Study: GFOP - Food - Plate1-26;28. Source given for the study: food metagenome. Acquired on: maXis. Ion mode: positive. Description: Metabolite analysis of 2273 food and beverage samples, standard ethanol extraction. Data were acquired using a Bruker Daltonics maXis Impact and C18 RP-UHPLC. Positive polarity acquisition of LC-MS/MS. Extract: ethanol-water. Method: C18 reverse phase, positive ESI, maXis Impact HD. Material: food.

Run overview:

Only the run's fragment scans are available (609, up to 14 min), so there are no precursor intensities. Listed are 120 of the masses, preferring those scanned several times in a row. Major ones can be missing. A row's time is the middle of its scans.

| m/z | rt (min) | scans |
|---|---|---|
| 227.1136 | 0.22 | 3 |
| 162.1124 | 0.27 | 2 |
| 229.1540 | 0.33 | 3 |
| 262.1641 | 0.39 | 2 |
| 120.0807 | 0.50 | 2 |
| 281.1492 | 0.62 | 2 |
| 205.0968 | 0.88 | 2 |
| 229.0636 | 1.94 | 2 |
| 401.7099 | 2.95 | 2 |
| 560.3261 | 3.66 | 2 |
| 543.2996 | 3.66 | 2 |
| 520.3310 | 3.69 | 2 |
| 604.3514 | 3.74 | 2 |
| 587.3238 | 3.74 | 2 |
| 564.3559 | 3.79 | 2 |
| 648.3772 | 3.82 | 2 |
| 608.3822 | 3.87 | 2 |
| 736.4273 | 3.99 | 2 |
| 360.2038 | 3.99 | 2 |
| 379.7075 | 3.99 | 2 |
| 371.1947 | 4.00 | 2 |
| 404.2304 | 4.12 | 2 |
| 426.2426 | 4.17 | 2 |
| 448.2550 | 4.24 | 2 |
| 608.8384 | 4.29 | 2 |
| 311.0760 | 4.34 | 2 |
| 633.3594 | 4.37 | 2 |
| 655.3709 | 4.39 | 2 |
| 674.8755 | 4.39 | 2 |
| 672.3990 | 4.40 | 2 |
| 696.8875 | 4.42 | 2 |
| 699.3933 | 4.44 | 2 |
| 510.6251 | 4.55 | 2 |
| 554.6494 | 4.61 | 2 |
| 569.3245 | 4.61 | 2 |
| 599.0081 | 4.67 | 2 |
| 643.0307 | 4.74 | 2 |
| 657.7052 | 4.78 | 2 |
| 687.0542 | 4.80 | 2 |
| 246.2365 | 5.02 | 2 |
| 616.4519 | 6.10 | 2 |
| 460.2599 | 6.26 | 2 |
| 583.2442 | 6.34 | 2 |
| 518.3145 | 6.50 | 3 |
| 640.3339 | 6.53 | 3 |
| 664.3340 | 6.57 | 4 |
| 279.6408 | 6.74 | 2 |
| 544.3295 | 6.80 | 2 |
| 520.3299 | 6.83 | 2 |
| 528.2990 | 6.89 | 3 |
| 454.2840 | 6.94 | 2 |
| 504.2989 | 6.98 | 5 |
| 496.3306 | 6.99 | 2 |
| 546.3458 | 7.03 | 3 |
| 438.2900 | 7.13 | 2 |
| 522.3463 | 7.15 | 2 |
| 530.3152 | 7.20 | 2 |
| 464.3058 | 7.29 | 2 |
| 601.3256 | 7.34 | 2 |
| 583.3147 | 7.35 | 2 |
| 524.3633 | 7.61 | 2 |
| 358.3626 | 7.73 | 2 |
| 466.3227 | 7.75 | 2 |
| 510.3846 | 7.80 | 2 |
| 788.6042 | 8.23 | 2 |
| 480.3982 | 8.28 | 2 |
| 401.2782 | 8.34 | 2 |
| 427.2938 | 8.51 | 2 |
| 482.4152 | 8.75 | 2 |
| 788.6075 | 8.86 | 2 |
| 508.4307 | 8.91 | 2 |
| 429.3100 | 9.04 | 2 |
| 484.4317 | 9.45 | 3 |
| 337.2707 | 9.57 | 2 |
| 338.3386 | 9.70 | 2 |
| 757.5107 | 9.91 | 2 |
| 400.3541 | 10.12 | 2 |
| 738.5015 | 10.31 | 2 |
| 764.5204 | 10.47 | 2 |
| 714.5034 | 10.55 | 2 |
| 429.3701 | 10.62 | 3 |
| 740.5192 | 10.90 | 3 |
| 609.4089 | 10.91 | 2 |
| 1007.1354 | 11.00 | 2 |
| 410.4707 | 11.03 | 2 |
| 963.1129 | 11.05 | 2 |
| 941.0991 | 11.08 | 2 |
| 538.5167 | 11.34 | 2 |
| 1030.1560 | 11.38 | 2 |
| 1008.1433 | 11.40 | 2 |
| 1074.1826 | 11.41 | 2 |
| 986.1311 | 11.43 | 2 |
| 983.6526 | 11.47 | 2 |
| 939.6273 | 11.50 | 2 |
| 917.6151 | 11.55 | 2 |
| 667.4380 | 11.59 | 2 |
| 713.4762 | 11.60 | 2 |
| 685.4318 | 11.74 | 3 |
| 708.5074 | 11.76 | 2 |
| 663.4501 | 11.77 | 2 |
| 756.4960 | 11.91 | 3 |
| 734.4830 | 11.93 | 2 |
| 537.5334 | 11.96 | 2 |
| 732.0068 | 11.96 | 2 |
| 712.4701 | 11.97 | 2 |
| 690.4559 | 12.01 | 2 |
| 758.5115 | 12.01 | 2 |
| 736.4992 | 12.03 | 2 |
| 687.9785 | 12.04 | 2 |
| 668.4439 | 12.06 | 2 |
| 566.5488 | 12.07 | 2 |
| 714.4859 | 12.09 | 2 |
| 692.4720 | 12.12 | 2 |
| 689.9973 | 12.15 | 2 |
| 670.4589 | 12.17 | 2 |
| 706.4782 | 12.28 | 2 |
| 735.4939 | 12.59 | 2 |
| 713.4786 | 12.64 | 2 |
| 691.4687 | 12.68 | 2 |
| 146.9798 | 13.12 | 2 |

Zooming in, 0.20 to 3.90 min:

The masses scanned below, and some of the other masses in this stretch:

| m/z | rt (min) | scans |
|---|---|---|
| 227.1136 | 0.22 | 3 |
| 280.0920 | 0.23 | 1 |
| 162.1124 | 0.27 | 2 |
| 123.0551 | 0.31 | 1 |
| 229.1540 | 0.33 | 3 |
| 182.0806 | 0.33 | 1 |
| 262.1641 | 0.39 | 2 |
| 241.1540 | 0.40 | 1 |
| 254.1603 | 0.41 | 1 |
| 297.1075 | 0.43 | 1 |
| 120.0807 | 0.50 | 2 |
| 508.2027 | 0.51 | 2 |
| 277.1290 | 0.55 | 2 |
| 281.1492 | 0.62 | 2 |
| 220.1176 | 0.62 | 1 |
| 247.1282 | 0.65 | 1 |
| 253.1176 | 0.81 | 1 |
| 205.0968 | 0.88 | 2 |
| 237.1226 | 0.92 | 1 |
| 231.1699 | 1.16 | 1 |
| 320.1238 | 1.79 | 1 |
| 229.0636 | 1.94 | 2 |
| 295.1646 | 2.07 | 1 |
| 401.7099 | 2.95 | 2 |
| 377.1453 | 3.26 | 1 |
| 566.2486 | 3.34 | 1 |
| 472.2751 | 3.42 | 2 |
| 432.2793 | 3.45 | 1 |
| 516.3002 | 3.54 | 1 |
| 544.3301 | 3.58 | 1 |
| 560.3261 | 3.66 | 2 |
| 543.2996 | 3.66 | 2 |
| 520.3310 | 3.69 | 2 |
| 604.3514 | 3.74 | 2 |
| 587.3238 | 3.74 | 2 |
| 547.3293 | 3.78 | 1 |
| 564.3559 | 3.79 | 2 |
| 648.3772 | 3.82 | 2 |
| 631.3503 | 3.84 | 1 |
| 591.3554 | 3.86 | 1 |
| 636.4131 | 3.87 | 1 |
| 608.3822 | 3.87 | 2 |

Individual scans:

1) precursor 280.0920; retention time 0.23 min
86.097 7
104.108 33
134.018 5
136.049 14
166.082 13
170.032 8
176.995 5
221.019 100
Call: Neutral losses: C3H9N to 221.019. Likely Glycero-3-phosphocholine, C[N+](C)(C)CCOP(=O)([O-])OCC(O)CO (C8H20NO6P, [M+Na]+). Likely class: Glycerophospholipids.
Ranked candidates for C8H20NO6P [M+Na]+:
Glycero-3-phosphocholine, C[N+](C)(C)CCOP(=O)([O-])OCC(O)CO 84%
beta-glycerylphosphocholine, C[N+](C)(C)CCOP(=O)([O-])OC(CO)CO 7%
none of these 9%

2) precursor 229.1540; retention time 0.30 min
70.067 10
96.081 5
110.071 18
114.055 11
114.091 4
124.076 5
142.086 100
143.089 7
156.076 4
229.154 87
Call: Fragments: 142.086 C7H12NO2+, 114.055 C5H8NO2+, 96.081 C6H10N+. Likely Tmap, CC(C(=O)N1CCCC1C(=O)[O-])[N+](C)(C)C (C11H21N2O3, [M]+).
Ranked candidates for C11H20N2O3 [M]+:
Tmap, CC(C(=O)N1CCCC1C(=O)[O-])[N+](C)(C)C 77%
none of these 23%

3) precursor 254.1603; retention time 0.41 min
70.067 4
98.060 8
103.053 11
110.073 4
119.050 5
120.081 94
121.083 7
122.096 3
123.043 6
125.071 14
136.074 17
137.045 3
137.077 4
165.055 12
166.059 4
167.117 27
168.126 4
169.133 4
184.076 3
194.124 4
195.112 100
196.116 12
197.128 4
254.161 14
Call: Assigned product ions: 195.112 C10H15N2O2+, 167.117 C9H15N2O+, 136.074 C8H10NO+, 120.081 C8H10N+. [M+H]+ of C11H19N5O2; a weak lead is Verpacamide A, NC(N)=NCCCC1NC(=O)C2CCCN2C1=O or something close to it.

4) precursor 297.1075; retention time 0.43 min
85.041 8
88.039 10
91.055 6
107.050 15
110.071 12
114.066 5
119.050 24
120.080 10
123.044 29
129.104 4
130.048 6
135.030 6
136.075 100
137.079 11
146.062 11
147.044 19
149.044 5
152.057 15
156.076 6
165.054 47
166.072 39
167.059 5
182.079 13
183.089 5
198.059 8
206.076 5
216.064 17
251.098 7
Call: Peaks explained: 165.054 C9H9O3+, 136.075 C8H10NO+. [M+H]+ of C13H16N2O6; a weak lead is Aspartyltyrosine, NC(CC(=O)O)C(=O)NC(Cc1ccc(O)cc1)C(=O)O or something close to it.
Ranked candidates for C13H16N2O6 [M+H]+:
Aspartyltyrosine, NC(CC(=O)O)C(=O)NC(Cc1ccc(O)cc1)C(=O)O 39%
NC(CC(=O)NC(Cc1ccc(O)cc1)C(=O)O)C(=O)O 30%
none of these 31%

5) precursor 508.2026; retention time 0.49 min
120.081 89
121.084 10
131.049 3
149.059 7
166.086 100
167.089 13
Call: Ion formula probably C21H34NO13+. This ion alone may not settle the call.

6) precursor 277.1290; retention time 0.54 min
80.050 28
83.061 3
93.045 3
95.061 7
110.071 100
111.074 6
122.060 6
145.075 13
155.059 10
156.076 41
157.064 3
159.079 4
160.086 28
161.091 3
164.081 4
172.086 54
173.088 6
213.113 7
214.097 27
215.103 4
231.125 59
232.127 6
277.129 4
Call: Neutral losses: CH2O2 to 231.125. Likely O=C(CCn1cccc1)NC(Cc1cnc[nH]1)C(=O)O (C13H16N4O3, [M+H]+). Likely class: Carboxylic acids and derivatives.
Ranked candidates for C13H16N4O3 [M+H]+:
O=C(CCn1cccc1)NC(Cc1cnc[nH]1)C(=O)O 75%
none of these 25%

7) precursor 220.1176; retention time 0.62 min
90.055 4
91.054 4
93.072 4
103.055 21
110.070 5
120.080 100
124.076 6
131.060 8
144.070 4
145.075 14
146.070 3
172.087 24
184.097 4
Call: Assigned product ions: 120.080 C8H10N+, 103.055 C8H7+. [M+H]+ of C9H17NO5; a weak lead is pantothenic acid, CC(C)(CO)C(O)C(=O)NCCC(=O)O or something close to it.
Ranked candidates for C9H17NO5 [M+H]+:
pantothenic acid, CC(C)(CO)C(O)C(=O)NCCC(=O)O 37%
none of these 63%

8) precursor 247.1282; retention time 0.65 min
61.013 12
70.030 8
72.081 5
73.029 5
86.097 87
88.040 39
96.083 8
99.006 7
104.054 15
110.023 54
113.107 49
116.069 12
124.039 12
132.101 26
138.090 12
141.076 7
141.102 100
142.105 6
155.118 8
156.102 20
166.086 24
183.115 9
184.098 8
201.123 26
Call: Neutral losses: CH2O2 to 201.123. Assigned ions: 201.123 C9H17N2O3+, 141.102 C7H13N2O+, 113.107 C6H13N2+, 110.023 C5H4NO2+, 88.040 C3H6NO2+, 86.097 C5H12N+. [M+H]+ of C10H18N2O5; a weak lead is aspartylleucine, CC(C)CC(NC(=O)C(N)CC(=O)O)C(=O)O or something close to it. Likely class: Carboxylic acids and derivatives.

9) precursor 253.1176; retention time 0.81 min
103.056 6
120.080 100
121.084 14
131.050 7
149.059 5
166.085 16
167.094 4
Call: Assigned product ions: 166.085 C9H12NO2+, 149.059 C9H9O2+, 131.050 C9H7O+, 120.080 C8H10N+. [M+H]+ of C12H16N2O4; a weak lead is Ser-phe, NC(CO)C(=O)NC(Cc1ccccc1)C(=O)O or something close to it.

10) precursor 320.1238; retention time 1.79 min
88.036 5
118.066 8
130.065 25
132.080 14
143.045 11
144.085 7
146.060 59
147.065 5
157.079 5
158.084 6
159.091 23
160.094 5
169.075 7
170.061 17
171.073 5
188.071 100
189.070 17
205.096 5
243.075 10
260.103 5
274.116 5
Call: Fragments: 188.071 C11H10NO2+, 146.060 C9H8NO+. [M+H]+ of C15H17N3O5; a weak lead is aspartyltryptophan, NC(CC(=O)O)C(=O)NC(Cc1c[nH]c2ccccc12)C(=O)O or something close to it.

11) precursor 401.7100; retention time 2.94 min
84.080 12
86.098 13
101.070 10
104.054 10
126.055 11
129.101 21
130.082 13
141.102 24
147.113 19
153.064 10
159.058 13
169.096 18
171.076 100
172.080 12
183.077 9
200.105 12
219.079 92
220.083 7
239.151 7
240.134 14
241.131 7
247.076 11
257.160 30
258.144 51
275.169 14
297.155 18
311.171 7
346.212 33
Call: By mass alone: 101.070 C4H9N2O+, 84.080 C5H10N+.

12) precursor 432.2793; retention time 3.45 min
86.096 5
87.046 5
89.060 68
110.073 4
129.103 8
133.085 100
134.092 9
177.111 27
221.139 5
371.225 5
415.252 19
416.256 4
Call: Neutral losses: NH3 to 415.252. Peaks explained: 177.111 C8H17O4+, 133.085 C6H13O3+, 89.060 C4H9O2+. Likely Nonaethylene glycol, OCCOCCOCCOCCOCCOCCOCCOCCOCCO (C18H38O10, [M+NH4]+).
Ranked candidates for C18H38O10 [M+NH4]+:
Nonaethylene glycol, OCCOCCOCCOCCOCCOCCOCCOCCOCCO 87%
none of these 13%

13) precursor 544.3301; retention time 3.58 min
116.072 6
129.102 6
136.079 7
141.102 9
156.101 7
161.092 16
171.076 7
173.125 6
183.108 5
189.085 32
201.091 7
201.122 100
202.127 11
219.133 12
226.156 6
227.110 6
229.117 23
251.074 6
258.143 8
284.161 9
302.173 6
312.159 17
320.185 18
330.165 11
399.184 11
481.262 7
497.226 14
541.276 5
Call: Ion formula probably C24H50NO12+. This ion alone may not settle the call. Some main peaks are unassigned, so the spectrum may be mixed.

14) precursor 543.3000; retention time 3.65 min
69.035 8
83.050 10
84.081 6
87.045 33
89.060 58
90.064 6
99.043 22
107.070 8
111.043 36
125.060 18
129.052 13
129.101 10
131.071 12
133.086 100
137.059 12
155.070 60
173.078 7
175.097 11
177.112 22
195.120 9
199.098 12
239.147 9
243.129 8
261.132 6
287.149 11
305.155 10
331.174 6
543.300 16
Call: By mass alone: 89.060 C4H9O2+, 87.045 C4H7O2+, 84.081 C5H10N+, 83.050 C5H7O+.

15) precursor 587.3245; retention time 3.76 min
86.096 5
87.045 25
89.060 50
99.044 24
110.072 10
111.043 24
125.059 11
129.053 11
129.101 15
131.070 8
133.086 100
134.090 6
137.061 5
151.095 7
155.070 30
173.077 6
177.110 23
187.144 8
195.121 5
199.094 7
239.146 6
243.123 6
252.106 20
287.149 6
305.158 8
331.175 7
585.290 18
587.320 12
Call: By mass alone: 89.060 C4H9O2+, 87.045 C4H7O2+, 86.096 C5H12N+.

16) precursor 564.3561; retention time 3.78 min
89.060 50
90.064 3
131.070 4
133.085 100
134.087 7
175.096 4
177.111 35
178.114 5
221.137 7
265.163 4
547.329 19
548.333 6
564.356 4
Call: Assigned product ions: 177.111 C8H17O4+, 133.085 C6H13O3+, 89.060 C4H9O2+. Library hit: dodecaethylene glycol; C24H50O13; [M+NH4]+; OCCOCCOCCOCCOCCOCCOCCOCCOCCOCCOCCOCCO.

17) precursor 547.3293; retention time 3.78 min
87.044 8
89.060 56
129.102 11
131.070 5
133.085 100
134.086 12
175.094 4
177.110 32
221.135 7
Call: Appears at about the same time as scan 16, and the two masses fit one molecule, C24H50O13, as [M+NH4]+ there and [M+H]+ here. Going by this scan only: By mass alone: 89.060 C4H9O2+, 87.044 C4H7O2+.

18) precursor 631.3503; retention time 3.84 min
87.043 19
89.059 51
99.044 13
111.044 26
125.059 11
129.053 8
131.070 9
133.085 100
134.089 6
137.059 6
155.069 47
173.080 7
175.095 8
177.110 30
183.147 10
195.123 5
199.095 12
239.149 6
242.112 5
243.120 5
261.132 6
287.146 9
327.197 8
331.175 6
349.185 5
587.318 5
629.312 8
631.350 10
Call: Fragment formulas: 177.110 C8H17O4+, 155.069 C8H11O3+, 133.085 C6H13O3+, 111.044 C6H7O2+, 89.059 C4H9O2+, 87.043 C4H7O2+. Ion C28H55O15+, likely [M+H]+ of C28H54O15; structure open.
Ranked candidates for C28H54O15 [M+H]+:
OCCOCCOCCOCCOCCOCCOC1COC2C(OCCOCCOCCOCCOCCO)COC12 (in silico) 5%
O=C(O)CCCCC(=O)OCCOCCOCCOCCOCCOCCOCCOCCOCCOCCOCCO 4%
O=C(CCCCC(=O)OCCOCCOCCOCCOCCOCCO)OCCOCCOCCOCCOCCO (in silico) 3%
none of these 88%

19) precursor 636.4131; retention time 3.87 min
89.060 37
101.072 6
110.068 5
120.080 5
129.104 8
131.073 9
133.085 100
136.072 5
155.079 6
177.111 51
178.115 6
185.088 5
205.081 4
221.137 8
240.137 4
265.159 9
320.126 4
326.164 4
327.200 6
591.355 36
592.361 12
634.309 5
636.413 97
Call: Neutral losses: C2H7N to 591.355. Peaks explained: 177.111 C8H17O4+, 133.085 C6H13O3+. Ion C28H62NO14+, likely [M+NH4]+ of C28H58O14; structure open.
Ranked candidates for C28H58O14 [M+NH4]+:
CCOCCOCCOCCOCCOCCOCCOCCOCCOCCOCCOCCOCCOCCO 44%
none of these 56%

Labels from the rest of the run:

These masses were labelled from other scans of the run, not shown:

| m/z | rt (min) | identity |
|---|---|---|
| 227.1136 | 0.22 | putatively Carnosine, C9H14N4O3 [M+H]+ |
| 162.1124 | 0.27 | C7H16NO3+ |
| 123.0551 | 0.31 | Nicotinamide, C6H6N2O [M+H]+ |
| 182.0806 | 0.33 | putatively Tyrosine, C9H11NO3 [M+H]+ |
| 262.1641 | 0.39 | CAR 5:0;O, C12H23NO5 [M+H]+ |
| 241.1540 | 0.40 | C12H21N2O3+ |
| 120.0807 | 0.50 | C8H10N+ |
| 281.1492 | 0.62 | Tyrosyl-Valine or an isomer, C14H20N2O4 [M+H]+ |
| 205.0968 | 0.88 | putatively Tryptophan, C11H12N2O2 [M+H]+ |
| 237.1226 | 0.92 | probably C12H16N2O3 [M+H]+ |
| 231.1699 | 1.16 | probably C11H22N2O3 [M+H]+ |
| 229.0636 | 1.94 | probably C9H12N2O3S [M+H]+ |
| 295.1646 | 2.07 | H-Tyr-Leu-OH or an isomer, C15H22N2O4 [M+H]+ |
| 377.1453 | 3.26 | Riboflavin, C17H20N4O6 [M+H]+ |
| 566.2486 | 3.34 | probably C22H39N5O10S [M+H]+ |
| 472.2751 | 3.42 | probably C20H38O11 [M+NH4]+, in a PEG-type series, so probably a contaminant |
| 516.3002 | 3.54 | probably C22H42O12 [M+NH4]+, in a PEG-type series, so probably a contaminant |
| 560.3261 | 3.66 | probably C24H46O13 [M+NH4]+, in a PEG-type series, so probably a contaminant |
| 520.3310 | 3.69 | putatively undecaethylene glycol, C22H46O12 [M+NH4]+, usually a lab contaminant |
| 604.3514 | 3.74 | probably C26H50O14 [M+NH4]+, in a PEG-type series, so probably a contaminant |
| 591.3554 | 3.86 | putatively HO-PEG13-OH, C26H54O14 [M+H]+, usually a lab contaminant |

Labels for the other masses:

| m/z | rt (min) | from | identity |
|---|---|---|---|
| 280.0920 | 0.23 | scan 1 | likely Glycero-3-phosphocholine, C8H20NO6P [M+Na]+ |
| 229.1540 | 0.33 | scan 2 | likely Tmap, C11H21N2O3 [M]+ |
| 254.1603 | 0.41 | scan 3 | tentatively Verpacamide A or an isomer, C11H19N5O2 [M+H]+ |
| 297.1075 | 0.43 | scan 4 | tentatively Aspartyltyrosine or an isomer, C13H16N2O6 [M+H]+ |
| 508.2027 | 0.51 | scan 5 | tentatively C21H34NO13+ |
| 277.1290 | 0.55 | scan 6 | likely O=C(CCn1cccc1)NC(Cc1cnc[nH]1)C(=O)O, C13H16N4O3 [M+H]+ |
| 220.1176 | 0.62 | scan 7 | tentatively pantothenic acid or an isomer, C9H17NO5 [M+H]+ |
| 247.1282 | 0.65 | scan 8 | tentatively aspartylleucine or an isomer, C10H18N2O5 [M+H]+ |
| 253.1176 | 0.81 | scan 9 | tentatively Ser-phe or an isomer, C12H16N2O4 [M+H]+ |
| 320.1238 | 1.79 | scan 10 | tentatively aspartyltryptophan or an isomer, C15H17N3O5 [M+H]+ |
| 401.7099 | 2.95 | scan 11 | not assigned |
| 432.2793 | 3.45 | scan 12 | likely Nonaethylene glycol, C18H38O10 [M+NH4]+, usually a lab contaminant |
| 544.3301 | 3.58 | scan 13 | tentatively C24H50NO12+ (the spectrum may be mixed) |
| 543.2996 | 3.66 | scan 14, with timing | probably [M+H]+ of the molecule that gives 560.3261 (C24H46O13), in a PEG-type series, so probably a contaminant |
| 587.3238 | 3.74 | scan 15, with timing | probably [M+H]+ of the molecule that gives 604.3514 (C26H50O14), in a PEG-type series, so probably a contaminant |
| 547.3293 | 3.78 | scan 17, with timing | probably [M+H]+ of the molecule that gives 564.3559 (putatively dodecaethylene glycol), usually a lab contaminant |
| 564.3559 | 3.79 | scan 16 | putatively dodecaethylene glycol, C24H50O13 [M+NH4]+, usually a lab contaminant |
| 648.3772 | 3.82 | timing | probably [M+NH4]+ of the molecule that gives 631.3503 (C28H54O15) |
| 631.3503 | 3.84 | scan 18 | probably C28H54O15 [M+H]+ |
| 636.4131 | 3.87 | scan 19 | probably C28H58O14 [M+NH4]+ |
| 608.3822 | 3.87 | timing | probably [M+NH4]+ of the molecule that gives 591.3554 (putatively HO-PEG13-OH), usually a lab contaminant |

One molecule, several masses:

- At 3.66 min, 2 masses probably come from one molecule, C24H46O13, in a PEG-type series, so probably a contaminant: 560.3261 [M+NH4]+ and 543.2996 [M+H]+.
- At 3.74 min, 2 masses probably come from one molecule, C26H50O14, in a PEG-type series, so probably a contaminant: 604.3514 [M+NH4]+ and 587.3238 [M+H]+.
- At 3.79 min, 2 masses probably come from one molecule, putatively dodecaethylene glycol (C24H50O13), usually a lab contaminant: 564.3559 [M+NH4]+ and 547.3293 [M+H]+.
- At 3.84 min, 2 masses probably come from one molecule, C28H54O15: 631.3503 [M+H]+ and 648.3772 [M+NH4]+.
- At 3.86 min, 2 masses probably come from one molecule, putatively HO-PEG13-OH (C26H54O14), usually a lab contaminant: 591.3554 [M+H]+ and 608.3822 [M+NH4]+.